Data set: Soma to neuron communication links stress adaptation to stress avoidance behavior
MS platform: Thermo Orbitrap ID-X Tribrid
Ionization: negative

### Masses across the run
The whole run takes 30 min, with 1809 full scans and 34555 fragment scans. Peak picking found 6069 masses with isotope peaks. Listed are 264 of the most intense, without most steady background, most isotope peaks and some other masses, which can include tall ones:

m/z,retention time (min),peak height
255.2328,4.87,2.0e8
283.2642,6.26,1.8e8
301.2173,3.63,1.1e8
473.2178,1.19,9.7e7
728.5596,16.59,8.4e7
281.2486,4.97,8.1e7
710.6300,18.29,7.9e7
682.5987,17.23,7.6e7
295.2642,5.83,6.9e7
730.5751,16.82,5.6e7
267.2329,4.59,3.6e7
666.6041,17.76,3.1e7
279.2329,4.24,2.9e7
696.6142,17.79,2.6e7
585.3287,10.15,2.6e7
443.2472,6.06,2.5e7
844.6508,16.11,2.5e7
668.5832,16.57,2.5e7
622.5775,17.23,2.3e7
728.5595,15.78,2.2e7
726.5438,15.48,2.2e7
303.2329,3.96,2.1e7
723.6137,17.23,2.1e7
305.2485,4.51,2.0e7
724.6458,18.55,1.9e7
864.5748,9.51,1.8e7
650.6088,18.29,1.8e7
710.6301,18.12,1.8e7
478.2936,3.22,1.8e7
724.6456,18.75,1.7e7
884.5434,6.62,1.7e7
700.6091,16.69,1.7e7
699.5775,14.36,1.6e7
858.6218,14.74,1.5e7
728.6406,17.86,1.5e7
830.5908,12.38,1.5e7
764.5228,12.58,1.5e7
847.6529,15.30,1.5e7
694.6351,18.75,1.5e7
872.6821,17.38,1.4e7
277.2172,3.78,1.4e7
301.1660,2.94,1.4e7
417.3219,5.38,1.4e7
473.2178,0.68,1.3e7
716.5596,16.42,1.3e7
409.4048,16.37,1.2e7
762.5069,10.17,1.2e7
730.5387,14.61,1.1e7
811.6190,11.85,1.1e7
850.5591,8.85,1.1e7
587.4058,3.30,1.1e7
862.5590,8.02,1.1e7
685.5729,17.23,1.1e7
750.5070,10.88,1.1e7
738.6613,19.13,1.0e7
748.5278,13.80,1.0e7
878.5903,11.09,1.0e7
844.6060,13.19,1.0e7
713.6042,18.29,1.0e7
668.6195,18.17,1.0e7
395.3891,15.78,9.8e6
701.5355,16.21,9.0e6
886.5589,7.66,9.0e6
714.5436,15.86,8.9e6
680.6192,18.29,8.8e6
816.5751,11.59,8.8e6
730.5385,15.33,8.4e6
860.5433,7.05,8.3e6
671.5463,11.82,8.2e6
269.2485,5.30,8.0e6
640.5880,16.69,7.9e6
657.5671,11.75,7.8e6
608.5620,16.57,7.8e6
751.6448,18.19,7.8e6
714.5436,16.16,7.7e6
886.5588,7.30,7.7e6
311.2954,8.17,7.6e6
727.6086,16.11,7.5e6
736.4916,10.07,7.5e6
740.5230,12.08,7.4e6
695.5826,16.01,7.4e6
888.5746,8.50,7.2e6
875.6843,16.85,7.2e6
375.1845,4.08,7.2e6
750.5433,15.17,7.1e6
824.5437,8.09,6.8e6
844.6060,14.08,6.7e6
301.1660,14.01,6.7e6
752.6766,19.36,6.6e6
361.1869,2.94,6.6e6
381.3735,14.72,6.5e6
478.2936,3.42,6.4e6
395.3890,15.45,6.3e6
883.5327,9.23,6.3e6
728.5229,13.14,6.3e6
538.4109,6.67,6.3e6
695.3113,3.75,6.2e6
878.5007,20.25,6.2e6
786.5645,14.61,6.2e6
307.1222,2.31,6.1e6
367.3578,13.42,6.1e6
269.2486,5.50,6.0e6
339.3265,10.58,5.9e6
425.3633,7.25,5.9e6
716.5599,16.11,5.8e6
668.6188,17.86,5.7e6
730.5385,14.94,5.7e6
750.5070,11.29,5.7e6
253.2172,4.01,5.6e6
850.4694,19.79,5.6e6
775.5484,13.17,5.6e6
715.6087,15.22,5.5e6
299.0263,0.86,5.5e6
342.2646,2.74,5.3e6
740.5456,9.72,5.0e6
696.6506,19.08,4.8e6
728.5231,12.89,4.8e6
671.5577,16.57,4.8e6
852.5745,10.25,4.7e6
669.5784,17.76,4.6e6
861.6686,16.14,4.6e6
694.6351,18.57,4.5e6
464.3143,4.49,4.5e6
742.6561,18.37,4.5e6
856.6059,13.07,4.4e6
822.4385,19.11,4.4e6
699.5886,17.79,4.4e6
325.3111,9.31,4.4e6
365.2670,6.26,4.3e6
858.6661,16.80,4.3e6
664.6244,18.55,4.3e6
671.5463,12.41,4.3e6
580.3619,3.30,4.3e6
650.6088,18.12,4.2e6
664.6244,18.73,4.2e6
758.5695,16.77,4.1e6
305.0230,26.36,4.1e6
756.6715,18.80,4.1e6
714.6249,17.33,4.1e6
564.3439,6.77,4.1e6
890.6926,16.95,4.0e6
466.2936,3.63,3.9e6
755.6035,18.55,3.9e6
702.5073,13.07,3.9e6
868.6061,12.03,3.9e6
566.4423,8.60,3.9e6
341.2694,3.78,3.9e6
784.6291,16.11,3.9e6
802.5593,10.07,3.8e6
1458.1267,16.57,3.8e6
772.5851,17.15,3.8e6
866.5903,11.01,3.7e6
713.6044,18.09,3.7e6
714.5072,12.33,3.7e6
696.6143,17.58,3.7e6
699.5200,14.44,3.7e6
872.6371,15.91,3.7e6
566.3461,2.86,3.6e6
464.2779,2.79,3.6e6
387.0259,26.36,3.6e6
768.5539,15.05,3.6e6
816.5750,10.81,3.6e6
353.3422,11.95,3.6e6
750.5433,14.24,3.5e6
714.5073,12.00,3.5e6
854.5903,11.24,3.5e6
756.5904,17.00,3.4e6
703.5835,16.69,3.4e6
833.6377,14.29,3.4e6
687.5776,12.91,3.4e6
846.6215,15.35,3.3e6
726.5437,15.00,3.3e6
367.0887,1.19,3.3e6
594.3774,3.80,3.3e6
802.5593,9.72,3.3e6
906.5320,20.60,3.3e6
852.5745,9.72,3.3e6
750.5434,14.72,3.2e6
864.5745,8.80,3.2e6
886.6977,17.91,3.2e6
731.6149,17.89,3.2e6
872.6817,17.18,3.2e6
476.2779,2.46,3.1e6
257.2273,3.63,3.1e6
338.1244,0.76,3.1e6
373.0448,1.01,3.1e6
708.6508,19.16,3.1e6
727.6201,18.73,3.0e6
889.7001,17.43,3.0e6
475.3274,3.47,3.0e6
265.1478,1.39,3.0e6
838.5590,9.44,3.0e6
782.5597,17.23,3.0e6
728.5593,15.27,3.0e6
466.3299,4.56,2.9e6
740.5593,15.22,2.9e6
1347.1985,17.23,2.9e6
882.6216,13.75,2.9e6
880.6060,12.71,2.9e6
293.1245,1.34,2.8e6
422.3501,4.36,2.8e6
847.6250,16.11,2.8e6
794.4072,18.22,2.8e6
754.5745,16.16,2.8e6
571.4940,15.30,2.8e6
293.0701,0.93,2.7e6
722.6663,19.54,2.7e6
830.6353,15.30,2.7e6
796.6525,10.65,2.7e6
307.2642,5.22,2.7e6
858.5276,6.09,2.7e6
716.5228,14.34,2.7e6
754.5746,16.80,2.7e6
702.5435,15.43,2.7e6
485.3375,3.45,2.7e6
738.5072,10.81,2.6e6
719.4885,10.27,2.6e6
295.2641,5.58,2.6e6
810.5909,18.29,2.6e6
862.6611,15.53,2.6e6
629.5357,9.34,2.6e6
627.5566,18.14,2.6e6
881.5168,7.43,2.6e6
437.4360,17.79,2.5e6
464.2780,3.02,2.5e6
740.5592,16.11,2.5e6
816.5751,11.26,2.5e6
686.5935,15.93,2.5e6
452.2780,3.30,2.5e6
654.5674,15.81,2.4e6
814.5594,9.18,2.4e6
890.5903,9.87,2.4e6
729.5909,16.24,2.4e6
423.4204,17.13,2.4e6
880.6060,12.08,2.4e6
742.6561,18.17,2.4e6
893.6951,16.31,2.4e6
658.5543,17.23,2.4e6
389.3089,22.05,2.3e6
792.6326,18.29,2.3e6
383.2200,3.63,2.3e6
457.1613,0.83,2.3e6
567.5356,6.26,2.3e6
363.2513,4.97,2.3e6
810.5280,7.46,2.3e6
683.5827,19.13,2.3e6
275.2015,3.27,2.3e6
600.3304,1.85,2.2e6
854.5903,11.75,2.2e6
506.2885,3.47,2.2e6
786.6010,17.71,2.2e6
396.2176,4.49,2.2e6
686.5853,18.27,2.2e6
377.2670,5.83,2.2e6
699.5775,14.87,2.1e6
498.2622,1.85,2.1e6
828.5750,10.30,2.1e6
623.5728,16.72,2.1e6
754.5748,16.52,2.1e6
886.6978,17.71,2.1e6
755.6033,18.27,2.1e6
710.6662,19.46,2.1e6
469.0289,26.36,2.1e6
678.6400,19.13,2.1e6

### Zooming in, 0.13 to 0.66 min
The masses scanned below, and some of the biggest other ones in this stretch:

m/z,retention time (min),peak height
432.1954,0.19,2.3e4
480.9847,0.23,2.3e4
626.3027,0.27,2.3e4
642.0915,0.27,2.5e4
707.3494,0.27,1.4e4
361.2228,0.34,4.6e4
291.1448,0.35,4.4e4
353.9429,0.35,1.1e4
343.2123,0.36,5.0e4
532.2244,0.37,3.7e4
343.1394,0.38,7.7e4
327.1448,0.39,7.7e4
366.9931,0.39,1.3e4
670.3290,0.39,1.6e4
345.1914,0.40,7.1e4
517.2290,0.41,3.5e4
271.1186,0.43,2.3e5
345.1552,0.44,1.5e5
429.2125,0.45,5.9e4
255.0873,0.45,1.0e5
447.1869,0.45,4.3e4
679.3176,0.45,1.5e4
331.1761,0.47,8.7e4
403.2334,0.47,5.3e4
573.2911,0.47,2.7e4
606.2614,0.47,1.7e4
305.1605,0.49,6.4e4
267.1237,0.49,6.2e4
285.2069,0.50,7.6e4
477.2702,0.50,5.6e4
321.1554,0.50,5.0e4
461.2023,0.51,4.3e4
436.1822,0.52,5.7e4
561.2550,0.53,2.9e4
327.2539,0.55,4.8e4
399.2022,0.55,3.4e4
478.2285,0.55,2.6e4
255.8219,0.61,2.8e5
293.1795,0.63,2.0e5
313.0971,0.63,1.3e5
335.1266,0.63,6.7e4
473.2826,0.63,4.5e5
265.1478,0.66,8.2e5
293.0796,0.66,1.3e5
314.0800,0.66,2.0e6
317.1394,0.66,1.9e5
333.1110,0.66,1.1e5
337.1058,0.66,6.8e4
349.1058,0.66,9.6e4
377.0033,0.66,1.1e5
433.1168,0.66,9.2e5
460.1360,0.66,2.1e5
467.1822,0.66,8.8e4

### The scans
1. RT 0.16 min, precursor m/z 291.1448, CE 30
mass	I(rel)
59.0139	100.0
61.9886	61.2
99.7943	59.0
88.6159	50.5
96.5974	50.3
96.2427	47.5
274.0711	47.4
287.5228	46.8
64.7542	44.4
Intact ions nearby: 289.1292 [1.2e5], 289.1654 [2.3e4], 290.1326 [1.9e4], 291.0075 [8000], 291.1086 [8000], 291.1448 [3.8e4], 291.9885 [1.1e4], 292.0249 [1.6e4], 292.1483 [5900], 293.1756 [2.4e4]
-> The ion is C13H23O7-. This ion alone may not settle the call. Much of the strong signal is not assigned to this ion.

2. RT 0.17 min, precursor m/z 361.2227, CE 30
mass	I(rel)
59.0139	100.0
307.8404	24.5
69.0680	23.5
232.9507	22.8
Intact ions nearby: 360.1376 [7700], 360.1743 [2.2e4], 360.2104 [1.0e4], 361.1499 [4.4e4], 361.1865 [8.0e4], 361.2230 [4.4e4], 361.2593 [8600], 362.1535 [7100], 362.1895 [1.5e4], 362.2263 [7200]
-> The ion is C18H33O7-. Confidence 0.97.

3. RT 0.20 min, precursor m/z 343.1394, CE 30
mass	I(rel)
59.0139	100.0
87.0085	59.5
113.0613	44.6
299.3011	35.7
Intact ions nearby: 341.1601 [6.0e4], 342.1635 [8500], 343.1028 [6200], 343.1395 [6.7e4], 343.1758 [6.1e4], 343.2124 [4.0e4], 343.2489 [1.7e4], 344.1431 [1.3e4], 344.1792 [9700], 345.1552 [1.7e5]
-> The ion is C16H23O8-. Confidence 0.96.

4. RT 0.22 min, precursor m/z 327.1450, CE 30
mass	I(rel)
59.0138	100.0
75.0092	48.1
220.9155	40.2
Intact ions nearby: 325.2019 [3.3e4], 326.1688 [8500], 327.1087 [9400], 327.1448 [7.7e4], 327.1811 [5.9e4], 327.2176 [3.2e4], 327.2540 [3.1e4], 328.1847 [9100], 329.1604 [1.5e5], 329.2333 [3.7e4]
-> Ion formula probably C16H23O7-. This scan alone may not settle the call. Confidence 0.87. The spectrum may be mixed.

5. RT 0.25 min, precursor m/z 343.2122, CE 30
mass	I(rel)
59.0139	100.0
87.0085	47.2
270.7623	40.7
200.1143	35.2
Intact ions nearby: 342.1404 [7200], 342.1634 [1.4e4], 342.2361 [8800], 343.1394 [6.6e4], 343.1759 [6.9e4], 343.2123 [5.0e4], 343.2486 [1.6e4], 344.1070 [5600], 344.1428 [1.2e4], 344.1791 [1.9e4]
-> The ion is C18H31O6-. Confidence 0.98.

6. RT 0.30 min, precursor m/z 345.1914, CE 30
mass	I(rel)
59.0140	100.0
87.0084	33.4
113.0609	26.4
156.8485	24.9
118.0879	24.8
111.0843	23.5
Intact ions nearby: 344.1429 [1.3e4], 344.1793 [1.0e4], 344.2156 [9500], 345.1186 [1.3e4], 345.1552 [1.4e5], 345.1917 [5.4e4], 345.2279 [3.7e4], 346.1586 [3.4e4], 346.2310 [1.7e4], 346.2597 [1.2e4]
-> The ion is C17H29O7-. Confidence 0.97.

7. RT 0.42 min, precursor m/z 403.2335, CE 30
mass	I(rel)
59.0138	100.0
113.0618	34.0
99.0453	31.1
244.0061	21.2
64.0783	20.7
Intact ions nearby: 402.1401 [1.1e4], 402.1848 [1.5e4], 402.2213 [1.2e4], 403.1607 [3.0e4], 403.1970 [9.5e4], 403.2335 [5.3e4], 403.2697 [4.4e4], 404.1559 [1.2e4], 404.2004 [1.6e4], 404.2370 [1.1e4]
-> Assigned ions: 99.0453 C5H7O2-, 59.0138 C2H3O2-. The ion is C20H35O8-. Confidence 0.96.

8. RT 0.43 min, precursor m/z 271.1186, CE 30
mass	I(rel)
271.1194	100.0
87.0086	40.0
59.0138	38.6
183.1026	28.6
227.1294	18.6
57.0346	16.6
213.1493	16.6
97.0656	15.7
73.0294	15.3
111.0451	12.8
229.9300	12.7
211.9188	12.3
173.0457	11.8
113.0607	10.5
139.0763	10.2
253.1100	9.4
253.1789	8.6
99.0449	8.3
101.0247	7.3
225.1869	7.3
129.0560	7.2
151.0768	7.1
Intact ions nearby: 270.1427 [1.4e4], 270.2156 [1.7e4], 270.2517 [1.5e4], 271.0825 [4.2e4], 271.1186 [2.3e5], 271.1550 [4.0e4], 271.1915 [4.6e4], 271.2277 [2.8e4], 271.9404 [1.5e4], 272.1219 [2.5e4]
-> Ion formula probably C13H19O6-. Confidence 0.81.

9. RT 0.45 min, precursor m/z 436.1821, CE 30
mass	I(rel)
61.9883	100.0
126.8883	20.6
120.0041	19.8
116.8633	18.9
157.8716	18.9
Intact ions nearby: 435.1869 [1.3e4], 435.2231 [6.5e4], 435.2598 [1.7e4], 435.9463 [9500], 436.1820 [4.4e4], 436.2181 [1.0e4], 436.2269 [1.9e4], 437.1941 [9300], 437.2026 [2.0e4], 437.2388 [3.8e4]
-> Tentative formulas, best first: C18H30NO11- 0.14.

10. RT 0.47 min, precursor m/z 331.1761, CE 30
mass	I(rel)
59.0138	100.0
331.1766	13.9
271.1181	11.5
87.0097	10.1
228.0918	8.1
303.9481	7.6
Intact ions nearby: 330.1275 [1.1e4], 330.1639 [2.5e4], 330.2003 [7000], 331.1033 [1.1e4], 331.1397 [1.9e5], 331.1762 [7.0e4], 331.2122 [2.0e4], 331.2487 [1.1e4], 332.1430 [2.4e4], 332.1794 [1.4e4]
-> Peaks explained: 271.1181 C13H19O6-, 87.0097 C3H3O3-, 59.0138 C2H3O2-. The ion is C16H27O7-. Confidence 0.98.

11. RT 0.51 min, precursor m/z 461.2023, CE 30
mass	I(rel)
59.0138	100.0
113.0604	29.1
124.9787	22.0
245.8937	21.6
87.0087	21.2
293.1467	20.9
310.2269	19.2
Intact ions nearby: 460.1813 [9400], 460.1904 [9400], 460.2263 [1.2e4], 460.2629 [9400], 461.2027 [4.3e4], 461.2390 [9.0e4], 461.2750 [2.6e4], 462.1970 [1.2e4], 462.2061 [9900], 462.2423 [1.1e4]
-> The ion is C21H33O11-. Confidence 0.92.

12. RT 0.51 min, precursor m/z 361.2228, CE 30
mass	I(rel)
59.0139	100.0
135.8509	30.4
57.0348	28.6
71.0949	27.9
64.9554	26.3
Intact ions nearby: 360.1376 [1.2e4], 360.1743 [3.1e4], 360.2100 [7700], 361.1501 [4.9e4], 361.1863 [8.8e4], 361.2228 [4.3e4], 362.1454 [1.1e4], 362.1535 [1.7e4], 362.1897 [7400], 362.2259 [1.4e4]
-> Fragment formulas: 59.0139 C2H3O2-, 57.0348 C3H5O-. The ion is C18H33O7-. Confidence 0.92.

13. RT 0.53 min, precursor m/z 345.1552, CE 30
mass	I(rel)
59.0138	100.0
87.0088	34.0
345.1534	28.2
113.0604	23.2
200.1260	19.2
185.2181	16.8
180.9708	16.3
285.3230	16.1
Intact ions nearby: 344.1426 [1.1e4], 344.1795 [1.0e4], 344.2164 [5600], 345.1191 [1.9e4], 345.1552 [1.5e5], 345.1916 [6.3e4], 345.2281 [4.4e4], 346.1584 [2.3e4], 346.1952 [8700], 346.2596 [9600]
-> The ion is C16H25O8-. Confidence 0.97.

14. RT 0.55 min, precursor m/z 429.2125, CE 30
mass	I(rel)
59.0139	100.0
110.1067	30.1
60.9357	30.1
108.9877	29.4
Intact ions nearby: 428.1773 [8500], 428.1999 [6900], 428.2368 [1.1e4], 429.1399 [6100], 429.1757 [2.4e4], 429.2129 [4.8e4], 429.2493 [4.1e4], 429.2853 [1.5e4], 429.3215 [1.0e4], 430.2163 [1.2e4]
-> The ion is C21H33O9-. This ion alone may not settle the call. Confidence 0.92.

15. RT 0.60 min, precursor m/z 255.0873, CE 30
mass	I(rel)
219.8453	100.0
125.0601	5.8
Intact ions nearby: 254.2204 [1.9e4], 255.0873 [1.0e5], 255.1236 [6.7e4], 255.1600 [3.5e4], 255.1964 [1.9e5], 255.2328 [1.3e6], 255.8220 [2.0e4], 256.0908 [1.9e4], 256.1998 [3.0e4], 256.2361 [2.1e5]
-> Ion formula probably C12H15O6-. This scan alone may not settle the call. The spectrum may be mixed.

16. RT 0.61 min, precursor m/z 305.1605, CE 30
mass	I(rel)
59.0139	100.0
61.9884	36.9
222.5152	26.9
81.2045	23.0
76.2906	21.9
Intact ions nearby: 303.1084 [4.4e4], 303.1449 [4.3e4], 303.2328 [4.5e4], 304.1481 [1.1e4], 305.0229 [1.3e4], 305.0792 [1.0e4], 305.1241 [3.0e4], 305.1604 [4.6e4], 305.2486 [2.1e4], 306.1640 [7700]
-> Ion formula probably C14H25O7-. This ion alone may not settle the call. The spectrum may be mixed.

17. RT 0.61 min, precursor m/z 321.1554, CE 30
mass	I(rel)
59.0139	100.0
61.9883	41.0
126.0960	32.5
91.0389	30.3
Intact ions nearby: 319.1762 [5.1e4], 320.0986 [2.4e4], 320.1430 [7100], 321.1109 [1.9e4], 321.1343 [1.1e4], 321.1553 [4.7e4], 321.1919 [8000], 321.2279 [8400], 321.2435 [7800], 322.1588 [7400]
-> Ion formula probably C14H25O8-. The spectrum may be mixed.

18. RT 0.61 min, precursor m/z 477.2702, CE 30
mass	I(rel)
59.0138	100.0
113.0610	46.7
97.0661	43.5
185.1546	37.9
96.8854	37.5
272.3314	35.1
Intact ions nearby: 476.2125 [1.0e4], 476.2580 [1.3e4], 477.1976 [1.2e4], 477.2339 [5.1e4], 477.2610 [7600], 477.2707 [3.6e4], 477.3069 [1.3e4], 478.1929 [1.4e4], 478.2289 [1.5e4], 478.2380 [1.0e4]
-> Ion formula probably C23H41O10-. This ion alone may not settle the call. Confidence 0.50. The spectrum may be mixed.

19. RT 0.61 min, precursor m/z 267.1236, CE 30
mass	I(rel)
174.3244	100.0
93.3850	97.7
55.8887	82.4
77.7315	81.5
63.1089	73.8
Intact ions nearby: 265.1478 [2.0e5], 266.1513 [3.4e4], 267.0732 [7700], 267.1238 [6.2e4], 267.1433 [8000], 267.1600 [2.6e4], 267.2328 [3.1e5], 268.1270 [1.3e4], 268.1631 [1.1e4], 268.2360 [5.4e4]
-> Ion formula probably C14H19O5-. This scan alone may not settle the call. The spectrum may be mixed.

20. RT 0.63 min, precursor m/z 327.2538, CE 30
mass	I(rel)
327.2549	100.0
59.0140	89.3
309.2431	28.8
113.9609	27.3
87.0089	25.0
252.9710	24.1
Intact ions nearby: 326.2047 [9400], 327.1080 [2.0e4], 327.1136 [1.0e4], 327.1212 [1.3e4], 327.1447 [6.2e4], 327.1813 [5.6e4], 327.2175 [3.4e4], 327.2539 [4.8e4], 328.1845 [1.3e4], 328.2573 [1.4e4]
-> Fragments: 309.2431 C19H33O3-, 87.0089 C3H3O3-, 59.0140 C2H3O2-. The ion is C19H35O4-. Confidence 0.99.

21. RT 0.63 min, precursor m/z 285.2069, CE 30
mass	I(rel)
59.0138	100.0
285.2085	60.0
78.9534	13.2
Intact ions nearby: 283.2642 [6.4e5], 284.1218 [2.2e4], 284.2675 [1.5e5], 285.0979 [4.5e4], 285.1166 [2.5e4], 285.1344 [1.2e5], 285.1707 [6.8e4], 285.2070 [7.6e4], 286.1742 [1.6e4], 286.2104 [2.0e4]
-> The ion is C16H29O4-. This scan alone may not settle the call. Confidence 0.94. The spectrum may be mixed.

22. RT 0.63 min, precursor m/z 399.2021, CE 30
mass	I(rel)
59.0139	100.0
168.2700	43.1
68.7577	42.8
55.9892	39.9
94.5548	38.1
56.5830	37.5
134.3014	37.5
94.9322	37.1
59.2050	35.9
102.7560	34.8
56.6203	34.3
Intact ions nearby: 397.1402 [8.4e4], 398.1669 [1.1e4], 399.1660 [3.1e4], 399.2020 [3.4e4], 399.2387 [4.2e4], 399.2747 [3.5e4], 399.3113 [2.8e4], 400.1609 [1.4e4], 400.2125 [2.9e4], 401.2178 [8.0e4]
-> Ion formula probably C20H31O8-. Much of the strong signal is not assigned to this ion. The spectrum may be mixed.

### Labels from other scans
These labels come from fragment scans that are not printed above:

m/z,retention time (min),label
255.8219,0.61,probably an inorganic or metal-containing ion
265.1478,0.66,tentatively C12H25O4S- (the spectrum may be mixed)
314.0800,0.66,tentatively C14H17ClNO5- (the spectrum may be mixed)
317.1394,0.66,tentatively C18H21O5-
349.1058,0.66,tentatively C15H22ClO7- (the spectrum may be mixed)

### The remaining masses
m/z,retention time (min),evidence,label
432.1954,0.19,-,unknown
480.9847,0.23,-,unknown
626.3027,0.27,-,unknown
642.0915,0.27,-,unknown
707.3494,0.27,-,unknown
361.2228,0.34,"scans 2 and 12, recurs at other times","C18H33O7- (perhaps background, or a peak's tail)"
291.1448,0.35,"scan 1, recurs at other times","probably C13H23O7- (the spectrum may be mixed) (perhaps background, or a peak's tail)"
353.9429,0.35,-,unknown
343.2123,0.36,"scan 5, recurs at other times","C18H31O6- (perhaps background, or a peak's tail)"
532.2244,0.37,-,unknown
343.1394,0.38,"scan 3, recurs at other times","C16H23O8- (perhaps background, or a peak's tail)"
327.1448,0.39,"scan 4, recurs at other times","tentatively C16H23O7- (the spectrum may be mixed) (perhaps background, or a peak's tail)"
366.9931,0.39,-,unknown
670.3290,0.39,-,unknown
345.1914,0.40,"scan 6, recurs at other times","C17H29O7- (perhaps background, or a peak's tail)"
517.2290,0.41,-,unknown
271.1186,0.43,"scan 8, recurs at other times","tentatively C13H19O6- (perhaps background, or a peak's tail)"
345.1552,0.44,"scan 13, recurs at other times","C16H25O8- (perhaps background, or a peak's tail)"
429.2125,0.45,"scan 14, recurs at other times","probably C21H33O9- (perhaps background, or a peak's tail)"
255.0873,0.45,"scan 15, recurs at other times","tentatively C12H15O6- (the spectrum may be mixed) (perhaps background, or a peak's tail)"
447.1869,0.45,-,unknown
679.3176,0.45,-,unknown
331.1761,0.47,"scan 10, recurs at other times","C16H27O7- (perhaps background, or a peak's tail)"
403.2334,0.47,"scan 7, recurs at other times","C20H35O8- (perhaps background, or a peak's tail)"
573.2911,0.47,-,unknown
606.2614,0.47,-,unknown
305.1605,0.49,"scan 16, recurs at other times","tentatively C14H25O7- (the spectrum may be mixed) (perhaps background, or a peak's tail)"
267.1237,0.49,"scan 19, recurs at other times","tentatively C14H19O5- (the spectrum may be mixed) (perhaps background, or a peak's tail)"
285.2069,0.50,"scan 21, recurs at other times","probably C16H29O4- (the spectrum may be mixed) (perhaps background, or a peak's tail)"
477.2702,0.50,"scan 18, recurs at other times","tentatively C23H41O10- (the spectrum may be mixed) (perhaps background, or a peak's tail)"
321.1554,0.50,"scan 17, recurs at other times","tentatively C14H25O8- (the spectrum may be mixed) (perhaps background, or a peak's tail)"
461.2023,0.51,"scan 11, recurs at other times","C21H33O11- (perhaps background, or a peak's tail)"
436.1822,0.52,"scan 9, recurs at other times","unknown (perhaps background, or a peak's tail)"
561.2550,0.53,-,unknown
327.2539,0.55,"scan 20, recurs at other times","C19H35O4- (perhaps background, or a peak's tail)"
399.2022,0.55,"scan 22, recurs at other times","tentatively C20H31O8- (the spectrum may be mixed) (perhaps background, or a peak's tail)"
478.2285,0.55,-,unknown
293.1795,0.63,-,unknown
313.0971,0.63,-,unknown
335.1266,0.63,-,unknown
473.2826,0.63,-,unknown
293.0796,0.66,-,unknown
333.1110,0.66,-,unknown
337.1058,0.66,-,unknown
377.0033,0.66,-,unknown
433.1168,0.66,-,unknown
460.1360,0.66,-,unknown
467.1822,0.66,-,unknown